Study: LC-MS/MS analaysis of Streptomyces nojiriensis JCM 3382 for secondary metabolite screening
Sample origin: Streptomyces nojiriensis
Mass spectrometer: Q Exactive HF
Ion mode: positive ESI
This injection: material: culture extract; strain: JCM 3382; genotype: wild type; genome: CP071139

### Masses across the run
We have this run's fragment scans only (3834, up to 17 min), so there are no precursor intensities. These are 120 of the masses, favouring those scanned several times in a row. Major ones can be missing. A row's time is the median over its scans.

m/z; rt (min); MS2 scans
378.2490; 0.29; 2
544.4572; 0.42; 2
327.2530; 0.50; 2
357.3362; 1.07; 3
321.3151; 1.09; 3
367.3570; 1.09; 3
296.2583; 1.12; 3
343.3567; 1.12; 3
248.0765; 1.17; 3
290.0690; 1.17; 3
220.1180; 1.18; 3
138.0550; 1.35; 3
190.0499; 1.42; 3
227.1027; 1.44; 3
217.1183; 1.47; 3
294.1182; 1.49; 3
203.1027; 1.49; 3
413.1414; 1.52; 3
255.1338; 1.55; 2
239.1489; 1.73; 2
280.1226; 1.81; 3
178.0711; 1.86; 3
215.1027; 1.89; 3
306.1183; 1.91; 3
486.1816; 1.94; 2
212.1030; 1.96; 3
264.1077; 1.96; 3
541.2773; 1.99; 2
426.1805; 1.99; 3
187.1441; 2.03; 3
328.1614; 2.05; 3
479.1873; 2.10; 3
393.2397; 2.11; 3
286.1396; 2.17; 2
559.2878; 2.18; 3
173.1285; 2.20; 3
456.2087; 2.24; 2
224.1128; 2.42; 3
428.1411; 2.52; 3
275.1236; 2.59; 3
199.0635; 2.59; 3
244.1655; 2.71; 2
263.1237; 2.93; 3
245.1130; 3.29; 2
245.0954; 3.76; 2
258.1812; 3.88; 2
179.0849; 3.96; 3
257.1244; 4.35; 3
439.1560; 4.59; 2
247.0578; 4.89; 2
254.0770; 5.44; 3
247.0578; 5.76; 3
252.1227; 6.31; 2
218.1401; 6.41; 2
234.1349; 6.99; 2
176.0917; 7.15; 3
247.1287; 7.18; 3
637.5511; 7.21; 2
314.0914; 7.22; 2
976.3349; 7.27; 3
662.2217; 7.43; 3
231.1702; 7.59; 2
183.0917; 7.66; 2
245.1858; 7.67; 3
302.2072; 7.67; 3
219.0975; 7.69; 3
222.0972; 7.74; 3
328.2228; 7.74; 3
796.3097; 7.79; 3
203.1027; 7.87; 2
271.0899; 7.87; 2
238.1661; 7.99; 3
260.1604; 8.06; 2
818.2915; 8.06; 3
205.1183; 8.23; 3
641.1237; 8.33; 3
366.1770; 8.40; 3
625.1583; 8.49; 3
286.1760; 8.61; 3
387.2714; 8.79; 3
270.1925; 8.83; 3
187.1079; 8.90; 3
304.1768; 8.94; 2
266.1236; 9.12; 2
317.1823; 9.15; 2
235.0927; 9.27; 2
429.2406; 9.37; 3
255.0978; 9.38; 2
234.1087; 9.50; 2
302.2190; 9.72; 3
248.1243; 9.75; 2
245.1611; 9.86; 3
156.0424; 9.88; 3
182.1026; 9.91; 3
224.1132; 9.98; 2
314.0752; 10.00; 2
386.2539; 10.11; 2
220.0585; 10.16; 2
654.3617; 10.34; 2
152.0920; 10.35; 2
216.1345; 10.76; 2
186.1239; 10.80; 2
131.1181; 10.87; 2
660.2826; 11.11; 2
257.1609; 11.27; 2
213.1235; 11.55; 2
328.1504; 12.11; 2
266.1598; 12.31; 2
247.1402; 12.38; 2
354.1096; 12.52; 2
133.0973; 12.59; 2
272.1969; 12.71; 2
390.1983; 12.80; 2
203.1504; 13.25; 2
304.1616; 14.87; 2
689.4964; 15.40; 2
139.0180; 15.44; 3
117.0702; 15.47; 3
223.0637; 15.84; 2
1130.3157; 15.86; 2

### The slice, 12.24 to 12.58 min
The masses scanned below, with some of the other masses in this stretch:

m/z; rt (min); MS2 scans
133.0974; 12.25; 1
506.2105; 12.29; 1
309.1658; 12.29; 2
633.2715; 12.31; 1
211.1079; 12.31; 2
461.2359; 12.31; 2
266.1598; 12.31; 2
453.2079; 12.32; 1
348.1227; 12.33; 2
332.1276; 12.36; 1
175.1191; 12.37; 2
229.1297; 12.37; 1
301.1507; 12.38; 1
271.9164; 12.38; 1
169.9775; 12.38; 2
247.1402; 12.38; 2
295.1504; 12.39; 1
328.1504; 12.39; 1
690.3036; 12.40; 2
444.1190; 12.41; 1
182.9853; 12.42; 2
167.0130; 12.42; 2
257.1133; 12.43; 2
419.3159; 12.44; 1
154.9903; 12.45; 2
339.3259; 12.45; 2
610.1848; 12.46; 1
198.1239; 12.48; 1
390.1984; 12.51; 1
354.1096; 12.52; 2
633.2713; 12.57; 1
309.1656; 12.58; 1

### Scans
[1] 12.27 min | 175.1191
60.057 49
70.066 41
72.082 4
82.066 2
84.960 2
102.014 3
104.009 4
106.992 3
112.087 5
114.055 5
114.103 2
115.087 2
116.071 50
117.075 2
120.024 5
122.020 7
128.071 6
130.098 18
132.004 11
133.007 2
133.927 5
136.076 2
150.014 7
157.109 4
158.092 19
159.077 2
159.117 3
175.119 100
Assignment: Likely formula C6H14N4O2 ([M+H]+, ion C6H15N4O2+). (p = 0.99).
Chance of each structure for C6H14N4O2 [M+H]+:
  Arginine, NC(N)=NCCCC(N)C(=O)O (0.33)
  other (0.67)
Assigned peaks:
  70.066 = C4H8N+
  72.082 = C4H10N+
  112.087 = C5H10N3+ (CH5NO2 lost)
  114.055 = C5H8NO2+ (CH7N3 lost)
  116.071 = C5H10NO2+ (CH5N3 lost)
  130.098 = C5H12N3O+ (CH3NO lost)
  157.109 = C6H13N4O+ (H2O lost)
  158.092 = C6H12N3O2+ (NH3 lost)
  175.119 = precursor

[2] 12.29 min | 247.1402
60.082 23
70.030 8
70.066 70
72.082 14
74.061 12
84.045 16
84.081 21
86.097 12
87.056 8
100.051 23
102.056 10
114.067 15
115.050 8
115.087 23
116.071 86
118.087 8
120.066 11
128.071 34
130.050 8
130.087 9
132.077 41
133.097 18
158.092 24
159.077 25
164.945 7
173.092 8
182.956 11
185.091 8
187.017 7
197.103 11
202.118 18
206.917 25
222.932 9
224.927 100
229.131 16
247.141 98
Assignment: Likely formula C9H18N4O4 ([M+H]+, ion C9H19N4O4+). (p = 0.95). Likely class: Carboxylic acids and derivatives.
Assigned peaks:
  60.082 = C3H10N+
  70.030 = C3H4NO+
  70.066 = C4H8N+
  72.082 = C4H10N+
  74.061 = C3H8NO+
  84.045 = C4H6NO+
  84.081 = C5H10N+
  86.097 = C5H12N+
  87.056 = C3H7N2O+
  100.051 = C3H6N3O+
  102.056 = C4H8NO2+
  114.067 = C4H8N3O+
  115.050 = C4H7N2O2+
  115.087 = C5H11N2O+
  116.071 = C5H10NO2+
  118.087 = C5H12NO2+
  120.066 = C4H10NO3+
  128.071 = C6H10NO2+
  130.050 = C5H8NO3+
  130.087 = C6H12NO2+
  132.077 = C4H10N3O2+
  133.097 = C5H13N2O2+
  158.092 = C6H12N3O2+ (C3H7NO2 lost)
  159.077 = C6H11N2O3+ (C3H8N2O lost)
  173.092 = C7H13N2O3+ (C2H6N2O lost)
  197.103 = C8H13N4O2+
  229.131 = C9H17N4O3+ (H2O lost)
  247.141 = precursor

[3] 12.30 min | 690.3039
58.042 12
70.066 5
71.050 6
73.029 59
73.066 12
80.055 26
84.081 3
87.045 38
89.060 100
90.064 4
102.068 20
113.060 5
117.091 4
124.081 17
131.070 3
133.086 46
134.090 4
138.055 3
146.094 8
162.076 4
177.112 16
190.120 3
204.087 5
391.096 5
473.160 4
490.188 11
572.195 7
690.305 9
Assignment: By mass alone: 133.086 C6H13O3+, 89.060 C4H9O2+, 87.045 C4H7O2+. Possible markers: 133.086 (polyethylene glycol unit), 89.060 (polyethylene glycol unit). No formula scored well. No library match.

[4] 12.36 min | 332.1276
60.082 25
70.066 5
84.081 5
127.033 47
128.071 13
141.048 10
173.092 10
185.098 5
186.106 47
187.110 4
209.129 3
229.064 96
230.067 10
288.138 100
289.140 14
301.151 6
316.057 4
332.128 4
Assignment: Tentative composition C13H22N3O5S+. (p = 0.78).
Assigned peaks:
  60.082 = C3H10N+
  70.066 = C4H8N+
  84.081 = C5H10N+
  127.033 = C5H7N2S+
  128.071 = C6H10NO2+
  141.048 = C6H9N2S+
  173.092 = C7H13N2O3+
  186.106 = C8H16N3S+
  229.064 = C9H13N2O3S+
  288.138 = C12H22N3O3S+ (CO2 lost)
  332.128 = precursor

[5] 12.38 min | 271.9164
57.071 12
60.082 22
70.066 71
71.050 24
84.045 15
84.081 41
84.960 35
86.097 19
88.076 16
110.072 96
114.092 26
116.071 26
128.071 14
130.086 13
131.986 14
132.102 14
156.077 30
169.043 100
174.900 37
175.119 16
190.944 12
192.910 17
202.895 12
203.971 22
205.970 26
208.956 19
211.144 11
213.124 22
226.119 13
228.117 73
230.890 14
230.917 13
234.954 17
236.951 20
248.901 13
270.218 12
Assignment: No formula scored well. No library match.

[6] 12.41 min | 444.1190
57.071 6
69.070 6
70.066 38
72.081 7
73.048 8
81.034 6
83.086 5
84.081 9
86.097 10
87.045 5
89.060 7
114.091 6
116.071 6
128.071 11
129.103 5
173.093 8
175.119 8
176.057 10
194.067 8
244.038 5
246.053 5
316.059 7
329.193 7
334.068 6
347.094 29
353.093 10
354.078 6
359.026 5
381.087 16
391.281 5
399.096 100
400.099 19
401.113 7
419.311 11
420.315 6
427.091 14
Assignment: By mass alone: 129.103 C6H13N2O+, 128.071 C6H10NO2+, 116.071 C5H10NO2+, 114.091 C6H12NO+, 89.060 C4H9O2+, 87.045 C4H7O2+, 86.097 C5H12N+, 84.081 C5H10N+, 81.034 C5H5O+, 72.081 C4H10N+, 69.070 C5H9+. No formula scored well. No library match.

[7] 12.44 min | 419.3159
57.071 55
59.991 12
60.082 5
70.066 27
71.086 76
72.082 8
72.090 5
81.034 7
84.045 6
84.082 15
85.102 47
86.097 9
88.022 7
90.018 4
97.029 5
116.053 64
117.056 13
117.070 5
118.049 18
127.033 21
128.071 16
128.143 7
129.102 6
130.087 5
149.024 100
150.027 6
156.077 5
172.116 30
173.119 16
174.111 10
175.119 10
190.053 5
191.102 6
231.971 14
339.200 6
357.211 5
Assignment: By mass alone: 130.087 C6H12NO2+, 129.102 C6H13N2O+, 128.143 C8H18N+, 128.071 C6H10NO2+, 84.045 C4H6NO+. No formula scored well. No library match.

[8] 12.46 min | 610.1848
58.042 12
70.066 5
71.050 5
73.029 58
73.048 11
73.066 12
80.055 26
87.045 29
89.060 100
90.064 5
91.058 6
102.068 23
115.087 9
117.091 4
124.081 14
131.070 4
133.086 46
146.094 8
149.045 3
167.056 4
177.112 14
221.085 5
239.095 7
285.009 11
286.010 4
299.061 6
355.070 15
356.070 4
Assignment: By mass alone: 133.086 C6H13O3+, 115.087 C5H11N2O+, 89.060 C4H9O2+, 87.045 C4H7O2+. Possible markers: 133.086 (polyethylene glycol unit), 89.060 (polyethylene glycol unit). No formula scored well. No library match.

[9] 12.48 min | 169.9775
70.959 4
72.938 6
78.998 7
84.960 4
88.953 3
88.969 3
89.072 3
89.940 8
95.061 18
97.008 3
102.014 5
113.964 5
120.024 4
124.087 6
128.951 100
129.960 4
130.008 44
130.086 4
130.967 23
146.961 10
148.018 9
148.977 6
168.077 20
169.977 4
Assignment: Likely inorganic or metal-containing ion. (p = 0.80)

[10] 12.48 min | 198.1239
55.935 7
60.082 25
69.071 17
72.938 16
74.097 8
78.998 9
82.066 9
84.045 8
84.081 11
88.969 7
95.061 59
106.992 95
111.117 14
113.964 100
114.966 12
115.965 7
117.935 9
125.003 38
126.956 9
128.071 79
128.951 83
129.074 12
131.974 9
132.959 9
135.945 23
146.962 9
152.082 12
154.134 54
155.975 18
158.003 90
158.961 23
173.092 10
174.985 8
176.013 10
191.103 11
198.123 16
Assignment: Tentative composition C9H16N3O2+. Much of the strong signal is not assigned to this ion.

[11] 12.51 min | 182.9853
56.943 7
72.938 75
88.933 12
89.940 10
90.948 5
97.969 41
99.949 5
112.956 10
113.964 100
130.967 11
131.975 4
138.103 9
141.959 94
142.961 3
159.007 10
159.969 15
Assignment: Likely inorganic or metal-containing ion. (p = 0.80)

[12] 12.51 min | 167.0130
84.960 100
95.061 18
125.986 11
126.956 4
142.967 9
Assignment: Likely inorganic or metal-containing ion. (p = 0.80)

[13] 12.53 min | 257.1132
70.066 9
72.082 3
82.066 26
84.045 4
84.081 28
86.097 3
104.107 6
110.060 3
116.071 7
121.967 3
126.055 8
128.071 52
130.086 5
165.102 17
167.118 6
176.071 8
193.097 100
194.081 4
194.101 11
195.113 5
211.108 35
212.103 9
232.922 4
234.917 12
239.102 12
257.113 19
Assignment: The ion is C11H17N2O5+. (p = 1.00). Likely class: Carboxylic acids and derivatives.
Assigned peaks:
  70.066 = C4H8N+
  82.066 = C5H8N+
  84.045 = C4H6NO+
  84.081 = C5H10N+
  104.107 = C5H14NO+
  116.071 = C5H10NO2+
  126.055 = C6H8NO2+
  128.071 = C6H10NO2+
  130.086 = C6H12NO2+
  165.102 = C9H13N2O+ (C2H4O4 lost)
  167.118 = C9H15N2O+ (C2H2O4 lost)
  176.071 = C10H10NO2+
  193.097 = C10H13N2O2+ (CH2O2 + H2O lost)
  195.113 = C10H15N2O2+ (CH2O3 lost)
  211.108 = C10H15N2O3+ (CH2O2 lost)
  239.102 = C11H15N2O4+ (H2O lost)
  257.113 = precursor

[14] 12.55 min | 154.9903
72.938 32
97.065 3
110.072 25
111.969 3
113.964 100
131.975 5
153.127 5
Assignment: Probably not a sample metabolite as such: iron adduct ion, FeC4H7N2O+. (p = 0.95)

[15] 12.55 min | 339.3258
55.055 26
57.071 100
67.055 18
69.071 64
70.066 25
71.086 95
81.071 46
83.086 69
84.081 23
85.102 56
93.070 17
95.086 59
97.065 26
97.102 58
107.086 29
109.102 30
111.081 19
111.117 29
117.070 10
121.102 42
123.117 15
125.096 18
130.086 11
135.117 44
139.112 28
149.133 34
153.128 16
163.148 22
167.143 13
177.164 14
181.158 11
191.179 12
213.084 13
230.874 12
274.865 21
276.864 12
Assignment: By mass alone: 167.143 C11H19O+, 153.128 C10H17O+, 139.112 C9H15O+, 135.117 C10H15+, 130.086 C6H12NO2+, 125.096 C8H13O+, 123.117 C9H15+, 121.102 C9H13+, 117.070 C9H9+, 111.117 C8H15+, 111.081 C7H11O+, 109.102 C8H13+, 107.086 C8H11+, 97.102 C7H13+, 97.065 C6H9O+, 95.086 C7H11+, 93.070 C7H9+, 85.102 C6H13+, 84.081 C5H10N+, 83.086 C6H11+, 81.071 C6H9+. Possible markers: 84.081 (lysine or pipecolate immonium). No formula scored well. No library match.

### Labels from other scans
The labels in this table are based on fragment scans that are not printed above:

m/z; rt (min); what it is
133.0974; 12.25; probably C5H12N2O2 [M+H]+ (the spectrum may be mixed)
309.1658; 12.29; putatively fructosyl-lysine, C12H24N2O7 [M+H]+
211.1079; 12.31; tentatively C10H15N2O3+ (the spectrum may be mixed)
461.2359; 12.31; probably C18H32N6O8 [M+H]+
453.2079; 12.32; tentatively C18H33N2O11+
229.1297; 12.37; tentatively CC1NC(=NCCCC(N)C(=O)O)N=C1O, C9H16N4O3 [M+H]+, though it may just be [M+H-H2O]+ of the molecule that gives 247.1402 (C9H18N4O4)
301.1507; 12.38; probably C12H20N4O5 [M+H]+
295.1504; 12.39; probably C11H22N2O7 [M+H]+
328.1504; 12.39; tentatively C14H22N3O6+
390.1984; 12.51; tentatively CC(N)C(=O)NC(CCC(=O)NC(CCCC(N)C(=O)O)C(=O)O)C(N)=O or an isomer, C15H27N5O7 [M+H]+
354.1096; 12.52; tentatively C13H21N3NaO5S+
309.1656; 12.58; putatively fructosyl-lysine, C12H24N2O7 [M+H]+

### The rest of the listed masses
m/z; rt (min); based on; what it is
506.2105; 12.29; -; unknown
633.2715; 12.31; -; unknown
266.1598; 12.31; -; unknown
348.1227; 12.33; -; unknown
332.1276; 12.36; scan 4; tentatively C13H22N3O5S+
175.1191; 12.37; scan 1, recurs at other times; probably C6H14N4O2 [M+H]+ (perhaps background, or a peak's tail)
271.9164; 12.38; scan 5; unknown
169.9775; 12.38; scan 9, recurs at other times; probably an inorganic or metal-containing ion (perhaps background, or a peak's tail)
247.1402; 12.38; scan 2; probably C9H18N4O4 [M+H]+
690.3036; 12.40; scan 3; unknown
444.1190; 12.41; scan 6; unknown
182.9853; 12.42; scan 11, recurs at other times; probably an inorganic or metal-containing ion (perhaps background, or a peak's tail)
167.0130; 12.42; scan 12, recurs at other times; probably an inorganic or metal-containing ion (perhaps background, or a peak's tail)
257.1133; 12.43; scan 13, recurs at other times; C11H17N2O5+ (perhaps background, or a peak's tail)
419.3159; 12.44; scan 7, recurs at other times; unknown (perhaps background, or a peak's tail)
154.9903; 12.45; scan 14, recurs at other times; probably an iron adduct ion (perhaps background, or a peak's tail)
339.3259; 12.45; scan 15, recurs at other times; unknown (perhaps background, or a peak's tail)
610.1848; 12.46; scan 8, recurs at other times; unknown (perhaps background, or a peak's tail)
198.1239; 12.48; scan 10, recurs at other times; tentatively C9H16N3O2+ (the spectrum may be mixed) (perhaps background, or a peak's tail)
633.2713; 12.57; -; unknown